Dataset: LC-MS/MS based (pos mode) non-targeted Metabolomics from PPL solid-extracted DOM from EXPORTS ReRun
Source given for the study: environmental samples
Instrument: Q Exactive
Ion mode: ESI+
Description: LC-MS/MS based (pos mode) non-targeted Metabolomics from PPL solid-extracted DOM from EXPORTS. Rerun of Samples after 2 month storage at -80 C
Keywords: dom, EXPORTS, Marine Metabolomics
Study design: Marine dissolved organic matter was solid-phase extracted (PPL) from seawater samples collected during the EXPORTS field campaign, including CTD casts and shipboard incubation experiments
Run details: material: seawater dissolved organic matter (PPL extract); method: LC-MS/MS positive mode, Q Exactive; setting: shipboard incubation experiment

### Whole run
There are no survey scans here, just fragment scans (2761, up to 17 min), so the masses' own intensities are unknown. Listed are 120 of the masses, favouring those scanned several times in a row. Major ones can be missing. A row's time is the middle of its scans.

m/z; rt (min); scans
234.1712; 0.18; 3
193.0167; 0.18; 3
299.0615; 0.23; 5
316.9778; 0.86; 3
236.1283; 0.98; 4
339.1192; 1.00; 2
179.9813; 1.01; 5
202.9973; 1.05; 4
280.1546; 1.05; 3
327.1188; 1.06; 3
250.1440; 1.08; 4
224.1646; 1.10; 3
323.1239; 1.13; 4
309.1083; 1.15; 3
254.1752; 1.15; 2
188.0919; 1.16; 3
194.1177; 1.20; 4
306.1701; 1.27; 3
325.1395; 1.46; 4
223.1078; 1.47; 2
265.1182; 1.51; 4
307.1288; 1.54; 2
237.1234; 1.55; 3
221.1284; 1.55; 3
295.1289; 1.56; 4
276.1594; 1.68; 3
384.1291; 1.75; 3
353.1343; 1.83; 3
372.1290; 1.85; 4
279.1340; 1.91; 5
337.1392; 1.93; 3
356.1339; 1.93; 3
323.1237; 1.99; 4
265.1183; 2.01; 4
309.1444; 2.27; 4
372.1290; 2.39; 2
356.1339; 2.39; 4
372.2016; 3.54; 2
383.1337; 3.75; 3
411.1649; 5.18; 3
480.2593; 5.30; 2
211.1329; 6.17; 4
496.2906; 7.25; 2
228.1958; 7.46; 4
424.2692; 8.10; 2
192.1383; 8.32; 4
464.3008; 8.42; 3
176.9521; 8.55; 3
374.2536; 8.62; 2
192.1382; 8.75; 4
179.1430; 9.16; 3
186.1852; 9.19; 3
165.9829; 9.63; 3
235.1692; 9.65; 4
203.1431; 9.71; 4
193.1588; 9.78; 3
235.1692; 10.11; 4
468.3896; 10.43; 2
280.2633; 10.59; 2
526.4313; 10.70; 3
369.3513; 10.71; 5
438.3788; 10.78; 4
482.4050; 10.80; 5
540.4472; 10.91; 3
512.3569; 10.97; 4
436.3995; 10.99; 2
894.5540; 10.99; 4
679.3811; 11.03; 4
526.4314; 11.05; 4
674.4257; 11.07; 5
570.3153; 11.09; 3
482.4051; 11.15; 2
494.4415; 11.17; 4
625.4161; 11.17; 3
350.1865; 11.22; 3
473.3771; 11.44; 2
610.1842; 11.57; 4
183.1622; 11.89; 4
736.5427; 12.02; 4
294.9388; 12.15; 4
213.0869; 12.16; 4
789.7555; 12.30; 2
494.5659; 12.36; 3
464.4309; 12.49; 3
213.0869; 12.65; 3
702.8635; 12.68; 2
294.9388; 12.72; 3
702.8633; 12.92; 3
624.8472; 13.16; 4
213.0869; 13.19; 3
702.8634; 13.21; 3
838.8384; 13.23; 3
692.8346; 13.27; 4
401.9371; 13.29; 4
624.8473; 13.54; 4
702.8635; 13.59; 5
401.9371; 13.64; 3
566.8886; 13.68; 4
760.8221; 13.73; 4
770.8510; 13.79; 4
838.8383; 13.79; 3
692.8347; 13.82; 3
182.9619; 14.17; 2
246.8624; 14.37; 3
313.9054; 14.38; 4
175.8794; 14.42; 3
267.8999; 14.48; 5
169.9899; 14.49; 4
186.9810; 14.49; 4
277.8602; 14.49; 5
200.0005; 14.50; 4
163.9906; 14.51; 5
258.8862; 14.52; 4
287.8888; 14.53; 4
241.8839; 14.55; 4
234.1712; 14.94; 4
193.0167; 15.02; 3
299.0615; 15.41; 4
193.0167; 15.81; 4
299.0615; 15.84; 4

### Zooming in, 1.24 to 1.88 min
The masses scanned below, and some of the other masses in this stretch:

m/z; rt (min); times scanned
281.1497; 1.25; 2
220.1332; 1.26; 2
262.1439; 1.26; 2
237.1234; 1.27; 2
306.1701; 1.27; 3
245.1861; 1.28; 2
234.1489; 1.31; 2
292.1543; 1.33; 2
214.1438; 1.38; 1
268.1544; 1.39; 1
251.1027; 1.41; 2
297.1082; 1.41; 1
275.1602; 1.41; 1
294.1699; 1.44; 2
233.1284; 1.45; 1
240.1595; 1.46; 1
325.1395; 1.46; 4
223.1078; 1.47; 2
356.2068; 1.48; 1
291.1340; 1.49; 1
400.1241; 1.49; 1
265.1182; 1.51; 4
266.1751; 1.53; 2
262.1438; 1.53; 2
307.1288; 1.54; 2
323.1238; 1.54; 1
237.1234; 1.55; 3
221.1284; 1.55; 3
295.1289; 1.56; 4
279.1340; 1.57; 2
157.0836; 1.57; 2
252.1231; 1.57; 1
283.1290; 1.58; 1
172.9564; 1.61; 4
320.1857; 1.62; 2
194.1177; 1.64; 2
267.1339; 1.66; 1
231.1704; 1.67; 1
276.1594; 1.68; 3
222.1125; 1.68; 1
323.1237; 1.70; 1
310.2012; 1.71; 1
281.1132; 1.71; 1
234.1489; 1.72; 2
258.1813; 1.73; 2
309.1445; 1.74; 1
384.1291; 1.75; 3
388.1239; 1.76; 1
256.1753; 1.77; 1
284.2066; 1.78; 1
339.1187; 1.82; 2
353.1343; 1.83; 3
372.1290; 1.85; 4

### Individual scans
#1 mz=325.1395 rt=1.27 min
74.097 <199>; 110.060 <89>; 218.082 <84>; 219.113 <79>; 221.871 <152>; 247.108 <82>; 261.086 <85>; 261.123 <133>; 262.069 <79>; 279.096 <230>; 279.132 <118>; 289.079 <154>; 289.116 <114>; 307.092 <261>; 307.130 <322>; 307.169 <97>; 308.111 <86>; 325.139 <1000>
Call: The ion is C15H21N2O6+. Confidence 0.94.
Peaks: 74.097 C4H12N+; 110.060 C6H8NO+; 218.082 C12H12NO3+; 219.113 C12H15N2O2+; 247.108 C13H15N2O3+ (C2H6O3 lost); 307.130 C15H19N2O5+ (H2O lost); 325.139 C15H21N2O6+ (precursor)

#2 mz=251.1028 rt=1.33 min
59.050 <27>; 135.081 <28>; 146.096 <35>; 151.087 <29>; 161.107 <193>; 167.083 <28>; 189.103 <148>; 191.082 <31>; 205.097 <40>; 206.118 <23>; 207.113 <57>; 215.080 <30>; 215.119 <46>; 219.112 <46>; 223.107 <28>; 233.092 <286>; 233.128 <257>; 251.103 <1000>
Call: The ion is C12H15N2O4+. Confidence 1.00.
Peaks: 59.050 C3H7O+; 135.081 C9H11O+; 146.096 C10H12N+; 151.087 C8H11N2O+; 161.107 C10H13N2+ (C2H2O4 lost); 167.083 C8H11N2O2+ (C4H4O2 lost); 189.103 C11H13N2O+ (CH2O3 lost); 191.082 C10H11N2O2+ (C2H4O2 lost); 205.097 C11H13N2O2+ (CH2O2 lost); 207.113 C11H15N2O2+ (CO2 lost); 233.092 C12H13N2O3+ (H2O lost); 251.103 C12H15N2O4+ (precursor)

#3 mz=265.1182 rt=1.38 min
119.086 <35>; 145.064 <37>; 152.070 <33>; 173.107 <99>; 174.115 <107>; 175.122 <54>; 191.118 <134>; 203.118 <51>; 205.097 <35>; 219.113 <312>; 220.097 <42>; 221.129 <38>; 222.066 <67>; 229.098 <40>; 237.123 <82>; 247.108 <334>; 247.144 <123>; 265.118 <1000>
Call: The ion is C13H17N2O4+. Confidence 1.00.
Peaks: 119.086 C9H11+; 145.064 C10H9O+; 173.107 C11H13N2+ (C2H4O4 lost); 174.115 C11H14N2+•; 191.118 C11H15N2O+ (C2H2O3 lost); 203.118 C12H15N2O+ (CH2O3 lost); 205.097 C11H13N2O2+ (C2H4O2 lost); 219.113 C12H15N2O2+ (CH2O2 lost); 220.097 C12H14NO3+ (CH3NO lost); 221.129 C12H17N2O2+ (CO2 lost); 229.098 C13H13N2O2+ (2 H2O lost); 247.108 C13H15N2O3+ (H2O lost); 265.118 C13H17N2O4+ (precursor)

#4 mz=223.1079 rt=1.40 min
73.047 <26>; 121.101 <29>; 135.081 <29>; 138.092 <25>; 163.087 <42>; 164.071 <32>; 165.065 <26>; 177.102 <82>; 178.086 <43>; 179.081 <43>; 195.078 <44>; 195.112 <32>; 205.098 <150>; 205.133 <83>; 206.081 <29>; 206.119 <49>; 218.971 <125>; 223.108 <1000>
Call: The ion is C11H15N2O3+. Confidence 0.93.
Peaks: 121.101 C9H13+; 135.081 C9H11O+ (C2H4N2O2 lost); 138.092 C8H12NO+ (C3H3NO2 lost); 163.087 C9H11N2O+ (C2H4O2 lost); 164.071 C9H10NO2+ (C2H5NO lost); 165.065 C8H9N2O2+ (C3H6O lost); 177.102 C10H13N2O+ (CH2O2 lost); 178.086 C10H12NO2+ (CH3NO lost); 179.081 C9H11N2O2+ (C2H4O lost); 195.112 C10H15N2O2+ (CO lost); 205.098 C11H13N2O2+ (H2O lost); 206.081 C11H12NO3+ (NH3 lost); 223.108 C11H15N2O3+ (precursor)

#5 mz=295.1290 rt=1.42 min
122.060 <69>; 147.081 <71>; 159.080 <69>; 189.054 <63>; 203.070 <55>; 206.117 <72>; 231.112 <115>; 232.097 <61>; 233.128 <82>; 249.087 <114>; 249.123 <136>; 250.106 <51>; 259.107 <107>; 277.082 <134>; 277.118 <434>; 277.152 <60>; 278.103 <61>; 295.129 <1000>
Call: The ion is C14H19N2O5+. Confidence 1.00.
Peaks: 122.060 C7H8NO+; 147.081 C10H11O+; 203.070 C12H11O3+ (C2H8N2O2 lost); 206.117 C12H16NO2+ (C2H3NO3 lost); 231.112 C13H15N2O2+ (CH2O2 + H2O lost); 232.097 C13H14NO3+ (CH5NO2 lost); 233.128 C13H17N2O2+ (CH2O3 lost); 249.087 C12H13N2O4+ (C2H6O lost); 277.118 C14H17N2O4+ (H2O lost); 278.103 C14H16NO5+ (NH3 lost); 295.129 C14H19N2O5+ (precursor)

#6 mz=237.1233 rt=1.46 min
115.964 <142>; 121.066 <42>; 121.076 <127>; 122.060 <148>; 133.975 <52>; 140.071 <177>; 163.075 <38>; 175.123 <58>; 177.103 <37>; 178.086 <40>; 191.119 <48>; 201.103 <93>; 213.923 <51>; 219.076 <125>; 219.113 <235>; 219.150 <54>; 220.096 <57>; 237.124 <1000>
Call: The ion is C12H17N2O3+. Confidence 0.99.
Peaks: 121.066 C8H9O+; 121.076 C7H9N2+; 122.060 C7H8NO+; 140.071 C7H10NO2+ (C5H7NO lost); 163.075 C10H11O2+ (C2H6N2O lost); 175.123 C11H15N2+ (CH2O3 lost); 177.103 C10H13N2O+ (C2H4O2 lost); 178.086 C10H12NO2+ (C2H5NO lost); 201.103 C12H13N2O+ (2 H2O lost); 219.113 C12H15N2O2+ (H2O lost); 237.124 C12H17N2O3+ (precursor)

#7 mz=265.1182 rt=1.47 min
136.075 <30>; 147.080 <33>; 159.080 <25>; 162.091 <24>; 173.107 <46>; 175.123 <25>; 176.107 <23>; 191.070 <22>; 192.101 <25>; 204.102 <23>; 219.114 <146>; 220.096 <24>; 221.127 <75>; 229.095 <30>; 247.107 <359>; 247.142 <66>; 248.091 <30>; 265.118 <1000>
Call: The ion is C13H17N2O4+. Confidence 0.99.
Peaks: 136.075 C8H10NO+; 147.080 C10H11O+; 162.091 C10H12NO+; 173.107 C11H13N2+ (C2H4O4 lost); 175.123 C11H15N2+ (C2H2O4 lost); 176.107 C11H14NO+ (C2H3NO3 lost); 204.102 C12H14NO2+ (CH3NO2 lost); 219.114 C12H15N2O2+ (CH2O2 lost); 247.107 C13H15N2O3+ (H2O lost); 265.118 C13H17N2O4+ (precursor)

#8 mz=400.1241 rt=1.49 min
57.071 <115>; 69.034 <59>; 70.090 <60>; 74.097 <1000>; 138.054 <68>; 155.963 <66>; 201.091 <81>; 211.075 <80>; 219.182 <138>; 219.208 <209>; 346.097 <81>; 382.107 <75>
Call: Low-mass fragments fit 74.097 C4H12N+, 69.034 C4H5O+, 57.071 C4H9+. No confident formula. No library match.

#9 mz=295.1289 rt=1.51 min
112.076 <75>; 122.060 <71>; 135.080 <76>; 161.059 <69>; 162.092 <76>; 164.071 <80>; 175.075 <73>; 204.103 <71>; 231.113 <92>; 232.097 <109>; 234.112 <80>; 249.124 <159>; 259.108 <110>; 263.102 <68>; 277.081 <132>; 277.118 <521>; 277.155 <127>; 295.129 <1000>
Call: The ion is C14H19N2O5+. Confidence 0.99.
Peaks: 112.076 C6H10NO+; 122.060 C7H8NO+; 135.080 C9H11O+; 162.092 C10H12NO+; 164.071 C9H10NO2+; 175.075 C11H11O2+; 204.103 C12H14NO2+ (C2H5NO3 lost); 231.113 C13H15N2O2+ (CH2O2 + H2O lost); 232.097 C13H14NO3+ (CH5NO2 lost); 249.124 C13H17N2O3+ (CH2O2 lost); 259.108 C14H15N2O3+ (2 H2O lost); 277.118 C14H17N2O4+ (H2O lost); 295.129 C14H19N2O5+ (precursor)

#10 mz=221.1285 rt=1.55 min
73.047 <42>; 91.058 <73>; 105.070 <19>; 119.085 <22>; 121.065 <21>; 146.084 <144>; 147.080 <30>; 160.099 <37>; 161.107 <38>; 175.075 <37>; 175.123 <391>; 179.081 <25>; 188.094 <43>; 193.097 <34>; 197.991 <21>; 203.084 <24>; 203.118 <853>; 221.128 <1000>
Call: The ion is C12H17N2O2+. Confidence 1.00.
Peaks: 146.084 C9H10N2+•; 161.107 C10H13N2+ (C2H4O2 lost); 175.075 C11H11O2+ (CH6N2 lost); 175.123 C11H15N2+ (CH2O2 lost); 193.097 C10H13N2O2+ (C2H4 lost); 203.118 C12H15N2O+ (H2O lost); 221.128 C12H17N2O2+ (precursor)

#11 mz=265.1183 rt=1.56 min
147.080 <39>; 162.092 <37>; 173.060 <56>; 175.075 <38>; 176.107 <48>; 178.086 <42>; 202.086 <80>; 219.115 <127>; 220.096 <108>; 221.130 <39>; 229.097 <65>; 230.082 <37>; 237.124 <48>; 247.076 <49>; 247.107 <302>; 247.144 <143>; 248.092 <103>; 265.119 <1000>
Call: The ion is C13H17N2O4+. Confidence 0.99.
Peaks: 147.080 C10H11O+; 162.092 C10H12NO+; 173.060 C11H9O2+ (C2H8N2O2 lost); 176.107 C11H14NO+ (C2H3NO3 lost); 178.086 C10H12NO2+ (C3H5NO2 lost); 202.086 C12H12NO2+ (CH5NO2 lost); 230.082 C13H12NO3+ (H2O + NH3 lost); 237.124 C12H17N2O3+ (CO lost); 247.107 C13H15N2O3+ (H2O lost); 248.092 C13H14NO4+ (NH3 lost); 265.119 C13H17N2O4+ (precursor)

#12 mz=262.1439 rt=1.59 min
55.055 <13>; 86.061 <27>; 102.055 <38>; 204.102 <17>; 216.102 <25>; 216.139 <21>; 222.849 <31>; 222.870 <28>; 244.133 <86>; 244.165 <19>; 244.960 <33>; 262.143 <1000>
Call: The ion is C15H20NO3+. Confidence 0.98.
Peaks: 55.055 C4H7+; 86.061 C4H8NO+; 102.055 C4H8NO2+; 204.102 C12H14NO2+ (C3H6O lost); 216.102 C13H14NO2+ (C2H6O lost); 216.139 C14H18NO+ (CH2O2 lost); 244.133 C15H18NO2+ (H2O lost); 262.143 C15H20NO3+ (precursor)
Chance of each structure for C15H19NO3 [M+H]+: CCN(CC)c1ccc2c(C)c(CO)c(=O)oc2c1: 0.14; 2-[2-oxo-1-(3-phenylpropyl)pyrrolidin-3-yl]acetic acid, O=C(O)CC1CCN(CCCc2ccccc2)C1=O: 0.04; C=CC(CO)c1cc(C)c2c(c1O)C(C)(C)C(=O)N2: 0.03; something else: 0.79

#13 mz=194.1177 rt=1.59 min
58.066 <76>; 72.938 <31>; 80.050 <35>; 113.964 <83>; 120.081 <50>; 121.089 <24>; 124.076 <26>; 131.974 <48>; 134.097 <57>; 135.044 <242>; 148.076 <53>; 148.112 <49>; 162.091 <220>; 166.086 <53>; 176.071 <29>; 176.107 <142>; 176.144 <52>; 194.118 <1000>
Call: The ion is C11H16NO2+. Confidence 1.00.
Peaks: 58.066 C3H8N+; 80.050 C5H6N+; 120.081 C8H10N+ (C3H6O2 lost); 121.089 C8H11N+•; 124.076 C7H10NO+ (C4H6O lost); 134.097 C9H12N+ (C2H4O2 lost); 135.044 C8H7O2+ (C3H9N lost); 148.076 C9H10NO+ (C2H6O lost); 148.112 C10H14N+ (CH2O2 lost); 162.091 C10H12NO+ (CH4O lost); 166.086 C9H12NO2+ (C2H4 lost); 176.107 C11H14NO+ (H2O lost); 194.118 C11H16NO2+ (precursor)

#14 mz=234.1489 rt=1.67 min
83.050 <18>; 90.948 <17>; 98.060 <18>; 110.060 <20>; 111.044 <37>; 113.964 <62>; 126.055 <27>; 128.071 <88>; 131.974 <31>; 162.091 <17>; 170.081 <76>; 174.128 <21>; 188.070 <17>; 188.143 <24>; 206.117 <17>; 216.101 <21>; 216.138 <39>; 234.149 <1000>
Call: The ion is C14H20NO2+. Confidence 0.98.
Peaks: 83.050 C5H7O+; 98.060 C5H8NO+; 110.060 C6H8NO+; 111.044 C6H7O2+; 126.055 C6H8NO2+; 128.071 C6H10NO2+; 162.091 C10H12NO+ (C4H8O lost); 174.128 C12H16N+ (C2H4O2 lost); 188.143 C13H18N+ (CH2O2 lost); 216.138 C14H18NO+ (H2O lost); 234.149 C14H20NO2+ (precursor)

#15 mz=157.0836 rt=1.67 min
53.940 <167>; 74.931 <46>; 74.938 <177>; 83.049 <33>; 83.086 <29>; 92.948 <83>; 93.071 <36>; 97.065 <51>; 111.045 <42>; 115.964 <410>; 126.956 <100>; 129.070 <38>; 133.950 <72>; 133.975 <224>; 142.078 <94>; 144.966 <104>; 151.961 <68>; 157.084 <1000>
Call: Low-mass fragments fit 111.045 C6H7O2+, 83.049 C5H7O+. No confident formula. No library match.

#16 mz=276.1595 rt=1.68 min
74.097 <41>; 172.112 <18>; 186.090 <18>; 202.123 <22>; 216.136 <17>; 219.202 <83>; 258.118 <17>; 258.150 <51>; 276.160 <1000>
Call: Ion formula probably C16H22NO3+.

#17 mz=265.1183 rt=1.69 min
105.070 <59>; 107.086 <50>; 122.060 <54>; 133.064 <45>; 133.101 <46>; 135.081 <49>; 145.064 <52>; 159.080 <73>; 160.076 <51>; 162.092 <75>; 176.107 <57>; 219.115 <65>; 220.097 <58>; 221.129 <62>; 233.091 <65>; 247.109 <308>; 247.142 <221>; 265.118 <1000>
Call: The ion is C13H17N2O4+. Confidence 0.96.
Peaks: 105.070 C8H9+; 107.086 C8H11+; 122.060 C7H8NO+; 133.064 C9H9O+; 133.101 C10H13+; 135.081 C9H11O+; 145.064 C10H9O+; 159.080 C11H11O+; 160.076 C10H10NO+; 162.092 C10H12NO+; 176.107 C11H14NO+ (C2H3NO3 lost); 220.097 C12H14NO3+ (CH3NO lost); 221.129 C12H17N2O2+ (CO2 lost); 247.109 C13H15N2O3+ (H2O lost); 265.118 C13H17N2O4+ (precursor)

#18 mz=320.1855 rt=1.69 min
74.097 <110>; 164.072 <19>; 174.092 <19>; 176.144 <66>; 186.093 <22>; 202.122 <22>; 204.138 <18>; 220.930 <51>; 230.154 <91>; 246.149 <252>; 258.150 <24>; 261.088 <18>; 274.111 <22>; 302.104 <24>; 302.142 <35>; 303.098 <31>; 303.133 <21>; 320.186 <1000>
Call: The ion is C18H26NO4+. Confidence 0.96.
Peaks: 74.097 C4H12N+; 164.072 C9H10NO2+; 174.092 C11H12NO+; 176.144 C12H18N+; 204.138 C13H18NO+; 230.154 C15H20NO+ (C3H6O3 lost); 246.149 C15H20NO2+ (C3H6O2 lost); 258.150 C16H20NO2+ (C2H6O2 lost); 320.186 C18H26NO4+ (precursor)

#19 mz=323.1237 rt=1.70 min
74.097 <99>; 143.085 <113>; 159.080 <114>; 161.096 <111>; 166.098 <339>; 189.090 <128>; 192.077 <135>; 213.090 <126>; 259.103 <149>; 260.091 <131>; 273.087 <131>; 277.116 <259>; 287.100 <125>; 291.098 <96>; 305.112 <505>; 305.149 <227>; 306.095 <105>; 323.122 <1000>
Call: Losses from the precursor: CH4O to 291.098. Low-mass fragments fit 166.098 C8H12N3O+, 161.096 C11H13O+, 74.097 C4H12N+. No confident formula. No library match.

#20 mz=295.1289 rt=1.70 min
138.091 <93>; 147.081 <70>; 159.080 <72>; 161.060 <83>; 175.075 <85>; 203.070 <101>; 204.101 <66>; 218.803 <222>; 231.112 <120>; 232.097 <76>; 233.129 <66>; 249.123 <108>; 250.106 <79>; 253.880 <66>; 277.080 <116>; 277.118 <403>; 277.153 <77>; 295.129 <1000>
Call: The ion is C14H19N2O5+. Confidence 1.00.
Peaks: 138.091 C8H12NO+; 147.081 C10H11O+; 159.080 C11H11O+; 161.060 C10H9O2+; 175.075 C11H11O2+; 203.070 C12H11O3+ (C2H8N2O2 lost); 232.097 C13H14NO3+ (CH5NO2 lost); 233.129 C13H17N2O2+ (CH2O3 lost); 295.129 C14H19N2O5+ (precursor)

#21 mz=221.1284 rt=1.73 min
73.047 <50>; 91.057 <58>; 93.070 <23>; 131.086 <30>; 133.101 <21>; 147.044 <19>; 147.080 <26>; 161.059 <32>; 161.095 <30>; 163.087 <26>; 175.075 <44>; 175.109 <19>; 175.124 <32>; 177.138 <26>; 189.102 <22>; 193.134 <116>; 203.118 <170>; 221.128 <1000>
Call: The ion is C12H17N2O2+. Confidence 0.98.
Peaks: 93.070 C7H9+; 131.086 C10H11+ (C2H6N2O2 lost); 133.101 C10H13+ (C2H4N2O2 lost); 147.044 C9H7O2+ (C3H10N2 lost); 147.080 C10H11O+ (C2H6N2O lost); 163.087 C9H11N2O+ (C3H6O lost); 175.075 C11H11O2+ (CH6N2 lost); 175.124 C11H15N2+ (CH2O2 lost); 177.138 C11H17N2+ (CO2 lost); 189.102 C11H13N2O+ (CH4O lost); 193.134 C11H17N2O+ (CO lost); 203.118 C12H15N2O+ (H2O lost); 221.128 C12H17N2O2+ (precursor)

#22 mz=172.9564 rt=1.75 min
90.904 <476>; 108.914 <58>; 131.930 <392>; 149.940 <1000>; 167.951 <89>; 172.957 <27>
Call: Likely inorganic or metal-containing ion. Confidence 0.80.

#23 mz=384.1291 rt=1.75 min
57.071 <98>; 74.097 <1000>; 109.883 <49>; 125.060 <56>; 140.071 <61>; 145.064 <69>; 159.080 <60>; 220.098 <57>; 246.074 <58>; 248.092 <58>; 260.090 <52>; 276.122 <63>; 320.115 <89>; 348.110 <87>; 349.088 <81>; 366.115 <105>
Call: Ion formula probably C17H22NO9+. This scan alone may not settle the call. Confidence 0.84.
Peaks: 57.071 C4H9+; 74.097 C4H12N+; 125.060 C7H9O2+; 140.071 C7H10NO2+; 145.064 C10H9O+; 159.080 C11H11O+; 220.098 C12H14NO3+; 248.092 C13H14NO4+; 348.110 C17H18NO7+ (2 H2O lost)

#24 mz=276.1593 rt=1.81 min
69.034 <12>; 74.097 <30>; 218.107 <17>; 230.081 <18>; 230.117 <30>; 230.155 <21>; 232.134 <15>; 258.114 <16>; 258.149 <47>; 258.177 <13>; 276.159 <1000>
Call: The ion is C16H22NO3+. Confidence 0.98.
Peaks: 69.034 C4H5O+; 74.097 C4H12N+; 230.155 C15H20NO+ (CH2O2 lost); 232.134 C14H18NO2+ (C2H4O lost); 258.149 C16H20NO2+ (H2O lost); 276.159 C16H22NO3+ (precursor)

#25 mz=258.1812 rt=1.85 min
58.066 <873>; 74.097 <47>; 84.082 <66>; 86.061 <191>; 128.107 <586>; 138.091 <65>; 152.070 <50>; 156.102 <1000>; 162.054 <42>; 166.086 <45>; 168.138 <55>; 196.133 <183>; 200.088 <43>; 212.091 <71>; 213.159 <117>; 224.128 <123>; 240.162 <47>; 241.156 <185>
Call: The ion is C12H24N3O3+. Confidence 0.99.
Peaks: 58.066 C3H8N+; 74.097 C4H12N+; 84.082 C5H10N+; 86.061 C4H8NO+; 128.107 C7H14NO+; 138.091 C8H12NO+; 156.102 C8H14NO2+; 168.138 C10H18NO+ (C2H6N2O2 lost); 196.133 C11H18NO2+ (CH6N2O lost); 241.156 C12H21N2O3+ (NH3 lost)

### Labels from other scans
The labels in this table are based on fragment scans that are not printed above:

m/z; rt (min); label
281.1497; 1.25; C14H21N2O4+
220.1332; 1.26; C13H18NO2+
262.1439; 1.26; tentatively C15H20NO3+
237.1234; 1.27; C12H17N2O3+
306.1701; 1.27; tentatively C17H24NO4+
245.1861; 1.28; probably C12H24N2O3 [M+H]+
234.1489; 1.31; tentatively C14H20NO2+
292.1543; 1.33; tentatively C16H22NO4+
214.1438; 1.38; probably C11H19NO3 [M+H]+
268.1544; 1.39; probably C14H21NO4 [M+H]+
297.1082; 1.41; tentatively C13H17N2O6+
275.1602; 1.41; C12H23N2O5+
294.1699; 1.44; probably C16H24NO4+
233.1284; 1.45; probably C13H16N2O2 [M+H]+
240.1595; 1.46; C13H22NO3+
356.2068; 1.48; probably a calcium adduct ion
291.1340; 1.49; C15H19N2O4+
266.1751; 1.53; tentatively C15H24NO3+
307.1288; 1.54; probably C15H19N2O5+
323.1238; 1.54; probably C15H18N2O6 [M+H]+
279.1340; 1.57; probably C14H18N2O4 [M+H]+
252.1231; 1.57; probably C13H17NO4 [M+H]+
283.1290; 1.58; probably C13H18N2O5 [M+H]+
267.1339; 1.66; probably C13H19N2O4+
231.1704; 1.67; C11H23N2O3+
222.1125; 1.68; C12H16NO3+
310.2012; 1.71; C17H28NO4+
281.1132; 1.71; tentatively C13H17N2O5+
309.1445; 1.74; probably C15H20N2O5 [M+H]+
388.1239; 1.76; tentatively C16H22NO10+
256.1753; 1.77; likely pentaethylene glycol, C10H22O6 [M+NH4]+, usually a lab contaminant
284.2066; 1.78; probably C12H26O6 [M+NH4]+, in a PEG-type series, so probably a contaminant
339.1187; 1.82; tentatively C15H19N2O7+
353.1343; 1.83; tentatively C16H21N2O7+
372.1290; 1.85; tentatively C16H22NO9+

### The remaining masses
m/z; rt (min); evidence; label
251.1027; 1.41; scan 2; C12H15N2O4+
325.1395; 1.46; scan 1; C15H21N2O6+
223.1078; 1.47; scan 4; C11H15N2O3+
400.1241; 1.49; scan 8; unknown
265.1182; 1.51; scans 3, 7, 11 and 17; C13H17N2O4+
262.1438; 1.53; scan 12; C15H20NO3+
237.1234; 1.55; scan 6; C12H17N2O3+
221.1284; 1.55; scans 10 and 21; C12H17N2O2+
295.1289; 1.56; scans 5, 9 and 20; C14H19N2O5+
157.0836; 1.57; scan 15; unknown
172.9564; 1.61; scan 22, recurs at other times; probably an inorganic or metal-containing ion (perhaps background, or a peak's tail)
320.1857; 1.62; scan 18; C18H26NO4+
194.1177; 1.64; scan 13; C11H16NO2+
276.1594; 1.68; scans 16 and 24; tentatively C16H22NO3+
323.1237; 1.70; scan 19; unknown
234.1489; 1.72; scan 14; C14H20NO2+
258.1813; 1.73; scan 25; C12H24N3O3+
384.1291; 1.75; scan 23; tentatively C17H22NO9+